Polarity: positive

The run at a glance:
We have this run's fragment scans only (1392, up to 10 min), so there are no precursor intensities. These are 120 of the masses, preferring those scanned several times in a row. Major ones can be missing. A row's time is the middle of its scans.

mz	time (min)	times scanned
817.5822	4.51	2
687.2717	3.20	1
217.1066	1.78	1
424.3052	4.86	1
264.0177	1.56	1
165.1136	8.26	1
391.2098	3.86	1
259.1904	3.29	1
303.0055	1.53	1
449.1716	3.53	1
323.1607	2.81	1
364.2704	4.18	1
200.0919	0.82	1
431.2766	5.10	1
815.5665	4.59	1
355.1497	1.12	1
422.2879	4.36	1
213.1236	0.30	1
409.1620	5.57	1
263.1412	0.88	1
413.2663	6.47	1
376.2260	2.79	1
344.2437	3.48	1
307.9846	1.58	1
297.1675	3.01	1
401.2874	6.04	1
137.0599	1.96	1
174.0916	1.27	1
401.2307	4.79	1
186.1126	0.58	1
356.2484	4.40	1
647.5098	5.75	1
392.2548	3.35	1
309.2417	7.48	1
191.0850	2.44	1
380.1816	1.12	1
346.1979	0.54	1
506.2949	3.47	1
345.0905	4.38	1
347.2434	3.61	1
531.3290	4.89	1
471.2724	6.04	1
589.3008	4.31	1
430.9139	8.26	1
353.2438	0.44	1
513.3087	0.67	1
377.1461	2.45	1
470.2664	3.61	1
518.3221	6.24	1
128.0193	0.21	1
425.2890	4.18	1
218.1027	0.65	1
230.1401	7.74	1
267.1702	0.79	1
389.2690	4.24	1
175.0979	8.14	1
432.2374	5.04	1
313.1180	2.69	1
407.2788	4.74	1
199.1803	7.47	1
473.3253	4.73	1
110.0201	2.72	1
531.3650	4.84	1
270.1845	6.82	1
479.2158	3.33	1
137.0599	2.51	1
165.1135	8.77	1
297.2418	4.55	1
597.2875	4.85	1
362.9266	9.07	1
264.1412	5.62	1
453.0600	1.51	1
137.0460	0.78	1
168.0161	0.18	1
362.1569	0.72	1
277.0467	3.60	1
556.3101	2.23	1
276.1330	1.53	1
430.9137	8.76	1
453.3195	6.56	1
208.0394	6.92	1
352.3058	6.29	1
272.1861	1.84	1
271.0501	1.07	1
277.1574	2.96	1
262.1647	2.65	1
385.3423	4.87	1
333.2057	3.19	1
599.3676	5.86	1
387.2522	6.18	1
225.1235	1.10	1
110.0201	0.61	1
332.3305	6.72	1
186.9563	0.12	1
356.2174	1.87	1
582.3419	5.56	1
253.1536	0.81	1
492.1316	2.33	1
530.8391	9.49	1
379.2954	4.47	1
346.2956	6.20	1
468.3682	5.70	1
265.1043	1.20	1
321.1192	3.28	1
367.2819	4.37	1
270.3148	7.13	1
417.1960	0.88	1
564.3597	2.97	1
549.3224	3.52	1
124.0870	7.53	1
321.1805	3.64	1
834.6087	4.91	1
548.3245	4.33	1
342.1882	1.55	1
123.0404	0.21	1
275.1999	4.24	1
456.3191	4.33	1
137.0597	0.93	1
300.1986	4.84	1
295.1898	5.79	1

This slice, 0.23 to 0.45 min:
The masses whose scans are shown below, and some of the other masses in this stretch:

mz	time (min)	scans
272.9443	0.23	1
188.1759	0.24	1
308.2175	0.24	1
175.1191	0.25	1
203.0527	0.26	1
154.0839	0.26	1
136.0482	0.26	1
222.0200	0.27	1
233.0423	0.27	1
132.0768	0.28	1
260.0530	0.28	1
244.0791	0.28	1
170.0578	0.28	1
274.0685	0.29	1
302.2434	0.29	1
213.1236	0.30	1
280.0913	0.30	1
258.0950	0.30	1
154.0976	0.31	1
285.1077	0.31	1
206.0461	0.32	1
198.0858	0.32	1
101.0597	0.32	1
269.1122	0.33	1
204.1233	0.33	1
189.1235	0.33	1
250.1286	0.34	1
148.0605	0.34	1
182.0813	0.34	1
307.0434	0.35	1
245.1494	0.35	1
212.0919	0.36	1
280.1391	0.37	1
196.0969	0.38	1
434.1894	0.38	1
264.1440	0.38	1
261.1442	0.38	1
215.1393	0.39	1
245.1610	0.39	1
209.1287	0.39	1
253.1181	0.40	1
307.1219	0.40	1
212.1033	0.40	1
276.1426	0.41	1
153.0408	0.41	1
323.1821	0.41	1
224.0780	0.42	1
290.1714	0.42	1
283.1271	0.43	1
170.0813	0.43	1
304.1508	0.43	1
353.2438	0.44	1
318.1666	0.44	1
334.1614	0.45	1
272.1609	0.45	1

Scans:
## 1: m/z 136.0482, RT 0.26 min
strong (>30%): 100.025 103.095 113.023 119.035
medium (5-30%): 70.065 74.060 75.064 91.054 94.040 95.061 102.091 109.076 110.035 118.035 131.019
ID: Tentative composition C4H7N3NaO+. This ion alone may not settle the call.

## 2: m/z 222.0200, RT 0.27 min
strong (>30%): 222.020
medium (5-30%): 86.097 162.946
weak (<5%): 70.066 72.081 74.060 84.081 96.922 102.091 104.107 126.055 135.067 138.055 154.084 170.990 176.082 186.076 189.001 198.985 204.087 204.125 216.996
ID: Tentative composition C5H13KNO4S+. This spectrum alone may not be enough to confirm it.
Fragment ions:
- m/z 222.020 C5H13KNO4S+ (precursor)
- m/z 162.946 C2H4KO4S+
- m/z 102.091 C5H12NO+
- m/z 86.097 C5H12N+
- m/z 84.081 C5H10N+
- m/z 74.060 C3H8NO+
- m/z 72.081 C4H10N+
- m/z 70.066 C4H8N+
Ranked candidates for C5H13NO4S [M+K]+:
- choline sulfate, C[N+](C)(C)CCOS(=O)(=O)[O-], p=0.46
- other, p=0.54

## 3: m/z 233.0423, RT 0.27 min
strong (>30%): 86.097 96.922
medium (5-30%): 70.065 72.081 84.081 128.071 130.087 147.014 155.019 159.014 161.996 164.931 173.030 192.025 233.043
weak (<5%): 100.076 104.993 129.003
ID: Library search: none. No confident formula. By mass alone: 84.081 C5H10N+, 72.081 C4H10N+, 70.065 C4H8N+.

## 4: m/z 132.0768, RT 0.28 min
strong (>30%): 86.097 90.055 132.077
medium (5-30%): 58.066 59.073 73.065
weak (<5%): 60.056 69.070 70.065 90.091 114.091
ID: Creatine, CN(CC(=O)O)C(=N)N; C4H9N3O2, [M+H]+. No standard was run. Class: Carboxylic acids and derivatives.
Fragment ions:
- m/z 132.077 C4H10N3O2+ (precursor)
- m/z 90.055 C3H8NO2+
- m/z 58.066 C3H8N+
Ranked candidates for C4H9N3O2 [M+H]+:
- Creatine, CN(CC(=O)O)C(=N)N, p=0.90
- other, p=0.10

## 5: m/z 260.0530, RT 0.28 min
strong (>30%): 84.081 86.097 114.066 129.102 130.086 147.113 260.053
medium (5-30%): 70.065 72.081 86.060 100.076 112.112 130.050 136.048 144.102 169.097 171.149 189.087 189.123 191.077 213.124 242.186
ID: Tentative composition C8H15KNO6+. This ion alone may not settle the call.
Fragment ions:
- m/z 260.053 C8H15KNO6+ (precursor)
- m/z 130.086 C6H12NO2+
- m/z 130.050 C5H8NO3+
- m/z 100.076 C5H10NO+
- m/z 86.097 C5H12N+
- m/z 86.060 C4H8NO+
- m/z 84.081 C5H10N+
- m/z 72.081 C4H10N+
- m/z 70.065 C4H8N+

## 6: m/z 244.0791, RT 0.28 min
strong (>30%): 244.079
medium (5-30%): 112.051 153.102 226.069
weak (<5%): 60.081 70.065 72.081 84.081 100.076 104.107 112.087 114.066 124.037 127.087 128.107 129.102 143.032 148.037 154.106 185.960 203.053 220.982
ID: Likely formula C8H15NO6 ([M+Na]+, ion C8H15NNaO6+). Class: Organooxygen compounds.
Fragment ions:
- m/z 244.079 C8H15NNaO6+ (precursor)
- m/z 226.069 C8H13NNaO5+
- m/z 203.053 C6H12NaO6+
- m/z 143.032 C4H8NaO4+
- m/z 124.037 C4H7NNaO2+
- m/z 104.107 C5H14NO+
- m/z 100.076 C5H10NO+
- m/z 84.081 C5H10N+
- m/z 72.081 C4H10N+
- m/z 70.065 C4H8N+
- m/z 60.081 C3H10N+
Ranked candidates for C8H15NO6 [M+Na]+:
- N-acetylglucosamine, CC(=O)NC1C(O)OC(CO)C(O)C1O, p=0.47
- N-Acetyl-D-Mannosamine, CC(=O)NC(C=O)C(O)C(O)C(O)CO, p=0.07
- CN(C=O)C1C(O)OC(CO)C(O)C1O, p=0.07
- other, p=0.39

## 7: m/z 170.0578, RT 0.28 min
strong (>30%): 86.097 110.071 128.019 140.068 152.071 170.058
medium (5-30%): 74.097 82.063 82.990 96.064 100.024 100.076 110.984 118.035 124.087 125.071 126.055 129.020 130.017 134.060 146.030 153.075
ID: Tentative composition C6H13KNO2+. This ion alone may not settle the call.

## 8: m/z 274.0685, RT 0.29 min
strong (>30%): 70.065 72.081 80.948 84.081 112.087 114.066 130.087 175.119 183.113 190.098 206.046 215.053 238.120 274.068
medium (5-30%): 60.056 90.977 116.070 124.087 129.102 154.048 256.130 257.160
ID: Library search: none. No confident formula. By mass alone: 130.087 C6H12NO2+, 116.070 C5H10NO2+, 112.087 C5H10N3+, 84.081 C5H10N+, 72.081 C4H10N+, 70.065 C4H8N+.

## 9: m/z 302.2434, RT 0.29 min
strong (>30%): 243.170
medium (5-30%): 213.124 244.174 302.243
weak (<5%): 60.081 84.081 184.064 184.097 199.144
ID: Tentative composition C15H32N3O3+.
Fragment ions:
- m/z 302.243 C15H32N3O3+ (precursor)
- m/z 243.170 C12H23N2O3+
- m/z 84.081 C5H10N+

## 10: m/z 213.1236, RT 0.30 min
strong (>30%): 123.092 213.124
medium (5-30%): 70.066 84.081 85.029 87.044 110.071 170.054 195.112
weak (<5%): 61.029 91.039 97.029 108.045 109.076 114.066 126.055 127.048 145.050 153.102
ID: Ion formula C10H17N2O3+; adduct and structure open.
Fragment ions:
- m/z 213.124 C10H17N2O3+ (precursor)
- m/z 195.112 C10H15N2O2+
- m/z 153.102 C8H13N2O+
- m/z 126.055 C6H8NO2+
- m/z 123.092 C7H11N2+
- m/z 109.076 C6H9N2+
- m/z 91.039 C3H7O3+
- m/z 87.044 C4H7O2+
- m/z 85.029 C4H5O2+
- m/z 84.081 C5H10N+
- m/z 70.066 C4H8N+
- m/z 61.029 C2H5O2+
Ranked candidates for C10H16N2O3 [M+H]+:
- Pro-Pro, O=C(O)C1CCCN1C(=O)C1CCCN1, p=0.24
- other, p=0.76

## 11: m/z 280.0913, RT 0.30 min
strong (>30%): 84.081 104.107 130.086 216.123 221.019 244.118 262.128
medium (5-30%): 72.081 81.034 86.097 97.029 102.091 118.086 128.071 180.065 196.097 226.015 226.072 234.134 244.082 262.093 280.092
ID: Tentative composition C8H20NNaO6P+.
Fragment ions:
- m/z 280.092 C8H20NNaO6P+ (precursor)
- m/z 221.019 C5H11NaO6P+
- m/z 130.086 C6H12NO2+
- m/z 128.071 C6H10NO2+
- m/z 118.086 C5H12NO2+
- m/z 104.107 C5H14NO+
- m/z 102.091 C5H12NO+
- m/z 97.029 C5H5O2+
- m/z 86.097 C5H12N+
- m/z 84.081 C5H10N+
- m/z 81.034 C5H5O+
- m/z 72.081 C4H10N+

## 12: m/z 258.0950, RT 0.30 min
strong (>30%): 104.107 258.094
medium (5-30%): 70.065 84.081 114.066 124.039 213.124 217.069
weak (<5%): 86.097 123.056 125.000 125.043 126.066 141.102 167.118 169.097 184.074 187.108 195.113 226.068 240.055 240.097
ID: Tentative composition C9H17NNaO6+. This ion alone may not settle the call.
Fragment ions:
- m/z 258.094 C9H17NNaO6+ (precursor)
- m/z 226.068 C8H13NNaO5+
- m/z 217.069 C7H14NaO6+
- m/z 124.039 C6H6NO2+
- m/z 104.107 C5H14NO+
- m/z 86.097 C5H12N+
- m/z 84.081 C5H10N+
- m/z 70.065 C4H8N+

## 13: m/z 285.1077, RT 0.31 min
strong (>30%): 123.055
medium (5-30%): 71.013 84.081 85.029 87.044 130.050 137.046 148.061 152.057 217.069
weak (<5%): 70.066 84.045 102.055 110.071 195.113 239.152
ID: Likely formula C12H17N2O6 ([M]+, ion C12H17N2O6+).
Fragment ions:
- m/z 148.061 C5H10NO4+
- m/z 130.050 C5H8NO3+
- m/z 123.055 C6H7N2O+
- m/z 102.055 C4H8NO2+
- m/z 87.044 C4H7O2+
- m/z 85.029 C4H5O2+
- m/z 84.081 C5H10N+
- m/z 84.045 C4H6NO+
- m/z 71.013 C3H3O2+
- m/z 70.066 C4H8N+
Ranked candidates for C12H17N2O6 [M]+:
- NC(=O)c1ccc[n+](C2OC(CO)C(O)C(O)C2O)c1 (in silico), p=0.21
- other, p=0.79

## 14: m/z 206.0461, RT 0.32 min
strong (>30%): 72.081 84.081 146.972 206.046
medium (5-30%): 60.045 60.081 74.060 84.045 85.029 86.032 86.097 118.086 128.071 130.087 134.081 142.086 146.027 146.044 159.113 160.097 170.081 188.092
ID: Tentative composition C5H13NNaO4S+. This spectrum alone may not be enough to confirm it.
Fragment ions:
- m/z 206.046 C5H13NNaO4S+ (precursor)
- m/z 146.972 C2H4NaO4S+
- m/z 146.027 C5H8NO2S+
- m/z 134.081 C5H12NO3+
- m/z 118.086 C5H12NO2+
- m/z 86.097 C5H12N+
- m/z 85.029 C4H5O2+
- m/z 84.081 C5H10N+
- m/z 84.045 C4H6NO+
- m/z 74.060 C3H8NO+
- m/z 72.081 C4H10N+
- m/z 60.081 C3H10N+
- m/z 60.045 C2H6NO+
Ranked candidates:
- choline sulfate, C[N+](C)(C)CCOS(=O)(=O)[O-] as [M+Na]+, p=0.36
- (2-hydroxy-2-sulfoethyl)-trimethylazanium, C[N+](C)(C)CC(O)S(=O)(=O)O as [M+Na]+, p=0.03
- other, p=0.61

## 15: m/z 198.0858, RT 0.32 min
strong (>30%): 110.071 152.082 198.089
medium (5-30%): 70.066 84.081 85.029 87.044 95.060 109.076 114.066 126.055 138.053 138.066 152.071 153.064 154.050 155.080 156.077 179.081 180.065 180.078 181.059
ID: Ion formula C6H13N3NaO3+; adduct and structure open. Class: Carboxylic acids and derivatives.
Fragment ions:
- m/z 181.059 C6H10N2NaO3+
- m/z 156.077 C6H10N3O2+
- m/z 155.080 C5H12N2NaO2+
- m/z 153.064 C5H10N2NaO2+
- m/z 138.066 C6H8N3O+
- m/z 138.053 C5H9NNaO2+
- m/z 126.055 C6H8NO2+
- m/z 114.066 C4H8N3O+
- m/z 110.071 C5H8N3+
- m/z 109.076 C6H9N2+
- m/z 95.060 C5H7N2+
- m/z 87.044 C4H7O2+
- m/z 85.029 C4H5O2+
- m/z 84.081 C5H10N+
- m/z 70.066 C4H8N+

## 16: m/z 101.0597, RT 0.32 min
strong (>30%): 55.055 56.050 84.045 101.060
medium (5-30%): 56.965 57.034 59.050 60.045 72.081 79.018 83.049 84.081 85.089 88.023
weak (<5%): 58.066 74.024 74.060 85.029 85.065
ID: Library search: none. No confident formula. Losses from the precursor: H2O to 83.049, C2H2O to 59.050, CH2O2 to 55.055. By mass alone: 83.049 C5H7O+, 60.045 C2H6NO+, 59.050 C3H7O+, 57.034 C3H5O+, 56.050 C3H6N+, 55.055 C4H7+.

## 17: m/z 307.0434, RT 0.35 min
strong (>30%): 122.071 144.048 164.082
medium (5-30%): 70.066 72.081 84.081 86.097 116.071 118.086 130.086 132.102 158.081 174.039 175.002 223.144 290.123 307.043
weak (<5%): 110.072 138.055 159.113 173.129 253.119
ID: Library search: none. No confident formula. Losses from the precursor: C5H8O4 to 175.002. By mass alone: 158.081 C7H12NO3+, 116.071 C5H10NO2+, 86.097 C5H12N+, 84.081 C5H10N+, 72.081 C4H10N+, 70.066 C4H8N+.

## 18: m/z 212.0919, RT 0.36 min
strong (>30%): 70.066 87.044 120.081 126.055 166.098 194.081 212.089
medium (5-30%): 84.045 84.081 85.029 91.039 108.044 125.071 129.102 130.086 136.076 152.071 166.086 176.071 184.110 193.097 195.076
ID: Likely formula C10H13NO4 ([M+H]+, ion C10H14NO4+).
Fragment ions:
- m/z 194.081 C10H12NO3+
- m/z 176.071 C10H10NO2+
- m/z 166.086 C9H12NO2+
- m/z 152.071 C8H10NO2+
- m/z 136.076 C8H10NO+
- m/z 130.086 C6H12NO2+
- m/z 126.055 C6H8NO2+
- m/z 120.081 C8H10N+
- m/z 108.044 C6H6NO+
- m/z 91.039 C3H7O3+
- m/z 87.044 C4H7O2+
- m/z 85.029 C4H5O2+
- m/z 84.081 C5H10N+
- m/z 84.045 C4H6NO+
- m/z 70.066 C4H8N+
Ranked candidates for C10H13NO4 [M+H]+:
- 4-[2-formyl-5-(hydroxymethyl)pyrrol-1-yl]butanoic acid, O=Cc1ccc(CO)n1CCCC(=O)O, p=0.14
- other, p=0.86

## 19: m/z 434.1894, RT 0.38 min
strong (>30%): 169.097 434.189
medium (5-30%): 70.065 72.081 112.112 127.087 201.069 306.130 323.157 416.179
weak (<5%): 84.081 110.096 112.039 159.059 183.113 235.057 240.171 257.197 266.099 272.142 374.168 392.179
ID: Likely formula C17H31N5O4S2 ([M+H]+, ion C17H32N5O4S2+). Class: Carboxylic acids and derivatives.
Fragment ions:
- m/z 434.189 C17H32N5O4S2+ (precursor)
- m/z 416.179 C17H30N5O3S2+
- m/z 392.179 C15H30N5O3S2+
- m/z 374.168 C15H28N5O2S2+
- m/z 323.157 C12H27N4O2S2+
- m/z 306.130 C12H24N3O2S2+
- m/z 272.142 C12H22N3O2S+
- m/z 266.099 C9H20N3O2S2+
- m/z 257.197 C12H25N4O2+
- m/z 240.171 C12H22N3O2+
- m/z 183.113 C9H15N2O2+
- m/z 169.097 C8H13N2O2+
- m/z 159.059 C6H11N2OS+
- m/z 127.087 C6H11N2O+
- m/z 112.112 C7H14N+
- m/z 112.039 C5H6NO2+
- m/z 110.096 C7H12N+
- m/z 84.081 C5H10N+
- m/z 72.081 C4H10N+
- m/z 70.065 C4H8N+

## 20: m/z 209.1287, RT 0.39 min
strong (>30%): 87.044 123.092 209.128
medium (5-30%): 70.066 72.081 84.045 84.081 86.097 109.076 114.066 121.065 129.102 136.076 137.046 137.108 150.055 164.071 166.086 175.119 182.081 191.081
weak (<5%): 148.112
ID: Tentative composition C11H17N2O2+.
Fragment ions:
- m/z 209.128 C11H17N2O2+ (precursor)
- m/z 166.086 C9H12NO2+
- m/z 164.071 C9H10NO2+
- m/z 150.055 C8H8NO2+
- m/z 148.112 C10H14N+
- m/z 137.108 C8H13N2+
- m/z 136.076 C8H10NO+
- m/z 129.102 C6H13N2O+
- m/z 123.092 C7H11N2+
- m/z 121.065 C8H9O+
- m/z 109.076 C6H9N2+
- m/z 87.044 C4H7O2+
- m/z 86.097 C5H12N+
- m/z 84.081 C5H10N+
- m/z 84.045 C4H6NO+
- m/z 72.081 C4H10N+
- m/z 70.066 C4H8N+

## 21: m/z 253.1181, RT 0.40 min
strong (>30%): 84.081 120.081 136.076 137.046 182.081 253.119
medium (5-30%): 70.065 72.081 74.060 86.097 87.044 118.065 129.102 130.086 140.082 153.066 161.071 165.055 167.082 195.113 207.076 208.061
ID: [M+H]+ of C12H16N2O4; a weak lead is H-Phe-Ser-OH, NC(Cc1ccccc1)C(=O)NC(CO)C(=O)O or something close to it. Class: Carboxylic acids and derivatives.
Fragment ions:
- m/z 253.119 C12H17N2O4+ (precursor)
- m/z 208.061 C10H10NO4+
- m/z 207.076 C10H11N2O3+
- m/z 195.113 C10H15N2O2+
- m/z 182.081 C9H12NO3+
- m/z 167.082 C8H11N2O2+
- m/z 165.055 C9H9O3+
- m/z 161.071 C9H9N2O+
- m/z 153.066 C7H9N2O2+
- m/z 136.076 C8H10NO+
- m/z 130.086 C6H12NO2+
- m/z 129.102 C6H13N2O+
- m/z 120.081 C8H10N+
- m/z 118.065 C8H8N+
- m/z 87.044 C4H7O2+
- m/z 86.097 C5H12N+
- m/z 84.081 C5H10N+
- m/z 74.060 C3H8NO+
- m/z 72.081 C4H10N+
- m/z 70.065 C4H8N+
Ranked candidates for C12H16N2O4 [M+H]+:
- H-Phe-Ser-OH, NC(Cc1ccccc1)C(=O)NC(CO)C(=O)O, p=0.40
- CC(N)C(=O)NC(Cc1ccc(O)cc1)C(=O)O, p=0.07
- other, p=0.53

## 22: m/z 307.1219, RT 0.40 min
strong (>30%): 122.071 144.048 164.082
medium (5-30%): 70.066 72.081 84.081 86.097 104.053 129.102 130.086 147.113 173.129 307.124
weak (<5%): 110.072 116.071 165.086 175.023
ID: Likely formula C14H19N4O2S ([M]+, ion C14H19N4O2S+).
Fragment ions:
- m/z 307.124 C14H19N4O2S+ (precursor)
- m/z 164.082 C8H10N3O+
- m/z 147.113 C6H15N2O2+
- m/z 144.048 C6H10NOS+
- m/z 130.086 C6H12NO2+
- m/z 129.102 C6H13N2O+
- m/z 122.071 C6H8N3+
- m/z 116.071 C5H10NO2+
- m/z 104.053 C4H10NS+
- m/z 86.097 C5H12N+
- m/z 84.081 C5H10N+
- m/z 72.081 C4H10N+
- m/z 70.066 C4H8N+
Ranked candidates for C14H19N4O2S [M]+:
- CC(=O)Nc1nc(C)ncc1C[n+]1csc(CCO)c1C (in silico), p=0.16
- CC(=O)OCCc1sc[n+](Cc2cnc(C)nc2N)c1C, p=0.08
- CC(=O)Nc1ccc(C[n+]2csc(CCO)c2C)c(N)n1, p=0.05
- other, p=0.71

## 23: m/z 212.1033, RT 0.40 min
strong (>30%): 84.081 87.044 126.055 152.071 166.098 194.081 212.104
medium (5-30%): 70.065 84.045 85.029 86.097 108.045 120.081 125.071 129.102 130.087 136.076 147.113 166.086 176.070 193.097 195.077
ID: Ion formula C9H14N3O3+; adduct and structure open. Class: Carboxylic acids and derivatives.
Fragment ions:
- m/z 212.104 C9H14N3O3+ (precursor)
- m/z 195.077 C9H11N2O3+
- m/z 166.098 C8H12N3O+
- m/z 152.071 C8H10NO2+
- m/z 136.076 C8H10NO+
- m/z 130.087 C6H12NO2+
- m/z 129.102 C6H13N2O+
- m/z 126.055 C6H8NO2+
- m/z 125.071 C6H9N2O+
- m/z 120.081 C8H10N+
- m/z 108.045 C6H6NO+
- m/z 87.044 C4H7O2+
- m/z 86.097 C5H12N+
- m/z 85.029 C4H5O2+
- m/z 84.081 C5H10N+
- m/z 84.045 C4H6NO+
- m/z 70.065 C4H8N+

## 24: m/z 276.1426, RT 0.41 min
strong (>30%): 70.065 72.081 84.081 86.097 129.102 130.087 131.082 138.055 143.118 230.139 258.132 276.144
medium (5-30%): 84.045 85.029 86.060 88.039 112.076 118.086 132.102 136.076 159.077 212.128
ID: Ion formula C12H22NO6+; adduct and structure open. A better scan would help confirm this.
Fragment ions:
- m/z 276.144 C12H22NO6+ (precursor)
- m/z 230.139 C11H20NO4+
- m/z 212.128 C11H18NO3+
- m/z 138.055 C7H8NO2+
- m/z 136.076 C8H10NO+
- m/z 132.102 C6H14NO2+
- m/z 130.087 C6H12NO2+
- m/z 118.086 C5H12NO2+
- m/z 112.076 C6H10NO+
- m/z 88.039 C3H6NO2+
- m/z 86.097 C5H12N+
- m/z 86.060 C4H8NO+
- m/z 85.029 C4H5O2+
- m/z 84.081 C5H10N+
- m/z 84.045 C4H6NO+
- m/z 72.081 C4H10N+
- m/z 70.065 C4H8N+
Ranked candidates for C12H23NO7 [M+H-H2O]+:
- CC(C)CC(NC(C=O)C(O)C(O)C(O)CO)C(=O)O, p=0.20
- CC(C)CC(NCC(=O)C(O)C(O)C(O)CO)C(=O)O, p=0.05
- other, p=0.75

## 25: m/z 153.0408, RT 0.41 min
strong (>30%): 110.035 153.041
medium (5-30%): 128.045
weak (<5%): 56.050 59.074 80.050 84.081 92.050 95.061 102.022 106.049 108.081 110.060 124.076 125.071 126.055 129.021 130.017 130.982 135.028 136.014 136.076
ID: Likely formula C5H4N4O2 ([M+H]+, ion C5H5N4O2+).
Fragment ions:
- m/z 153.041 C5H5N4O2+ (precursor)
- m/z 110.035 C4H4N3O+
Ranked candidates for C5H4N4O2 [M+H]+:
- Oxypurinol, O=c1nc2[nH][nH]cc-2c(=O)[nH]1, p=0.38
- 3-hydroxy-7H-purin-6-one, O=c1ncn(O)c2nc[nH]c12, p=0.04
- other, p=0.58

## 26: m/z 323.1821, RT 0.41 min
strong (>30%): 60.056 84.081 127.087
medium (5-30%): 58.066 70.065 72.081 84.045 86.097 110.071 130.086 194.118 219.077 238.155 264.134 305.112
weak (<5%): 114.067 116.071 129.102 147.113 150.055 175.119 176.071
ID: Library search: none. Candidate ion formulas, none certain: C14H23N6O3+, score 0.11. By mass alone: 110.071 C5H8N3+, 86.097 C5H12N+, 84.081 C5H10N+, 84.045 C4H6NO+, 72.081 C4H10N+, 70.065 C4H8N+, 58.066 C3H8N+.

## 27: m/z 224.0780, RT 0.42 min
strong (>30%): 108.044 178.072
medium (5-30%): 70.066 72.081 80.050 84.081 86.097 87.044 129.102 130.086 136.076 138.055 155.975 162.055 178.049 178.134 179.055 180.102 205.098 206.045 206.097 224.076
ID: [M+H]+ of C8H9N5O3; a weak lead is N2-Carboxyethyl-guanine, O=C(O)CCNc1nc2nc[nH]c2c(=O)[nH]1 or something close to it. A better scan would help confirm this.
Fragment ions:
- m/z 224.076 C8H10N5O3+ (precursor)
- m/z 178.072 C7H8N5O+
- m/z 178.049 C7H6N4O2+•
- m/z 108.044 C6H6NO+
- m/z 87.044 C4H7O2+
- m/z 84.081 C5H10N+
- m/z 80.050 C5H6N+
- m/z 70.066 C4H8N+

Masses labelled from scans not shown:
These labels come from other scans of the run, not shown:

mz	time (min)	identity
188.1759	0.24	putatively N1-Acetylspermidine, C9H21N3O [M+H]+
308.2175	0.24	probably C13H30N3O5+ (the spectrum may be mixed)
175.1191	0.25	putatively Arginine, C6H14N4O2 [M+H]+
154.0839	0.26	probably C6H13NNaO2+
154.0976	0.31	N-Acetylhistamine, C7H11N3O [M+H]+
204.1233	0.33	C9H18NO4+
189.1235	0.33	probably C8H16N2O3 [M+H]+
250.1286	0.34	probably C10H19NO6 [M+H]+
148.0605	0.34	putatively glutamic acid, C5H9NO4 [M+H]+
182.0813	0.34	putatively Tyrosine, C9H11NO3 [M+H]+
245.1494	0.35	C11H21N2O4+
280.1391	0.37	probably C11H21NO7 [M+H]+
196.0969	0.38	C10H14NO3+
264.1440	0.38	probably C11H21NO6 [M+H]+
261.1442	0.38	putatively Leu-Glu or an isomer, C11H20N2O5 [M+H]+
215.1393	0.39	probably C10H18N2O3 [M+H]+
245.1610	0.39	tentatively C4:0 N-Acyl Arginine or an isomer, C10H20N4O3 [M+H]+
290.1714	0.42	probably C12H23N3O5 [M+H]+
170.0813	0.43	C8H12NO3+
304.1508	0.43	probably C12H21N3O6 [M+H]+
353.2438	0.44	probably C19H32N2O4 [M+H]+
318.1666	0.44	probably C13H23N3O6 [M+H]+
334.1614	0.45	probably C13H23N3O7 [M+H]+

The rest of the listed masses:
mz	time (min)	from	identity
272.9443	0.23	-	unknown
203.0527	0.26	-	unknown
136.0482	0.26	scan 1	tentatively C4H7N3NaO+
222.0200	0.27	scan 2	tentatively C5H13KNO4S+
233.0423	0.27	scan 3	unknown
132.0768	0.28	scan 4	Creatine, C4H9N3O2 [M+H]+
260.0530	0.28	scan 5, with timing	probably [M+K]+ of the molecule that gives 244.0791 (C8H15NO6)
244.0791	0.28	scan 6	probably C8H15NO6 [M+Na]+
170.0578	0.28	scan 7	tentatively C6H13KNO2+
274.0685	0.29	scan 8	unknown
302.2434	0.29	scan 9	tentatively C15H32N3O3+
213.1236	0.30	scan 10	C10H17N2O3+
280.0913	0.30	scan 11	tentatively C8H20NNaO6P+
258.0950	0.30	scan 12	tentatively C9H17NNaO6+
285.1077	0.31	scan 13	probably C12H17N2O6 [M]+
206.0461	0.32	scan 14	tentatively C5H13NNaO4S+
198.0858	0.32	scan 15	C6H13N3NaO3+
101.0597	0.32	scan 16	unknown
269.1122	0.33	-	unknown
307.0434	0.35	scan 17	unknown
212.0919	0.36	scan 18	probably C10H13NO4 [M+H]+
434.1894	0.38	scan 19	probably C17H31N5O4S2 [M+H]+
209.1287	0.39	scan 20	tentatively C11H17N2O2+
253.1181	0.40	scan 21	tentatively H-Phe-Ser-OH or an isomer, C12H16N2O4 [M+H]+
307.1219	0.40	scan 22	probably C14H19N4O2S [M]+
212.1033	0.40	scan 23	C9H14N3O3+
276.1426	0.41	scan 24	probably C12H22NO6+
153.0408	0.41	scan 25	probably C5H4N4O2 [M+H]+
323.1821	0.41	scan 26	unknown
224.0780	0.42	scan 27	tentatively N2-Carboxyethyl-guanine or an isomer, C8H9N5O3 [M+H]+
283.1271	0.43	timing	probably [M+Na]+ of the molecule that gives 261.1442 (putatively Leu-Glu or an isomer)
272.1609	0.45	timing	probably [M+H-H2O]+ of the molecule that gives 290.1714 (C12H23N3O5)

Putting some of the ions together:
- At 0.28 min, 2 masses probably come from one molecule, C8H15NO6: 244.0791 [M+Na]+ and 260.0530 [M+K]+.
- At 0.38 min, 2 masses probably come from one molecule, putatively Leu-Glu or an isomer (C11H20N2O5): 261.1442 [M+H]+ and 283.1271 [M+Na]+.
- At 0.42 min, 2 masses probably come from one molecule, C12H23N3O5: 290.1714 [M+H]+ and 272.1609 [M+H-H2O]+.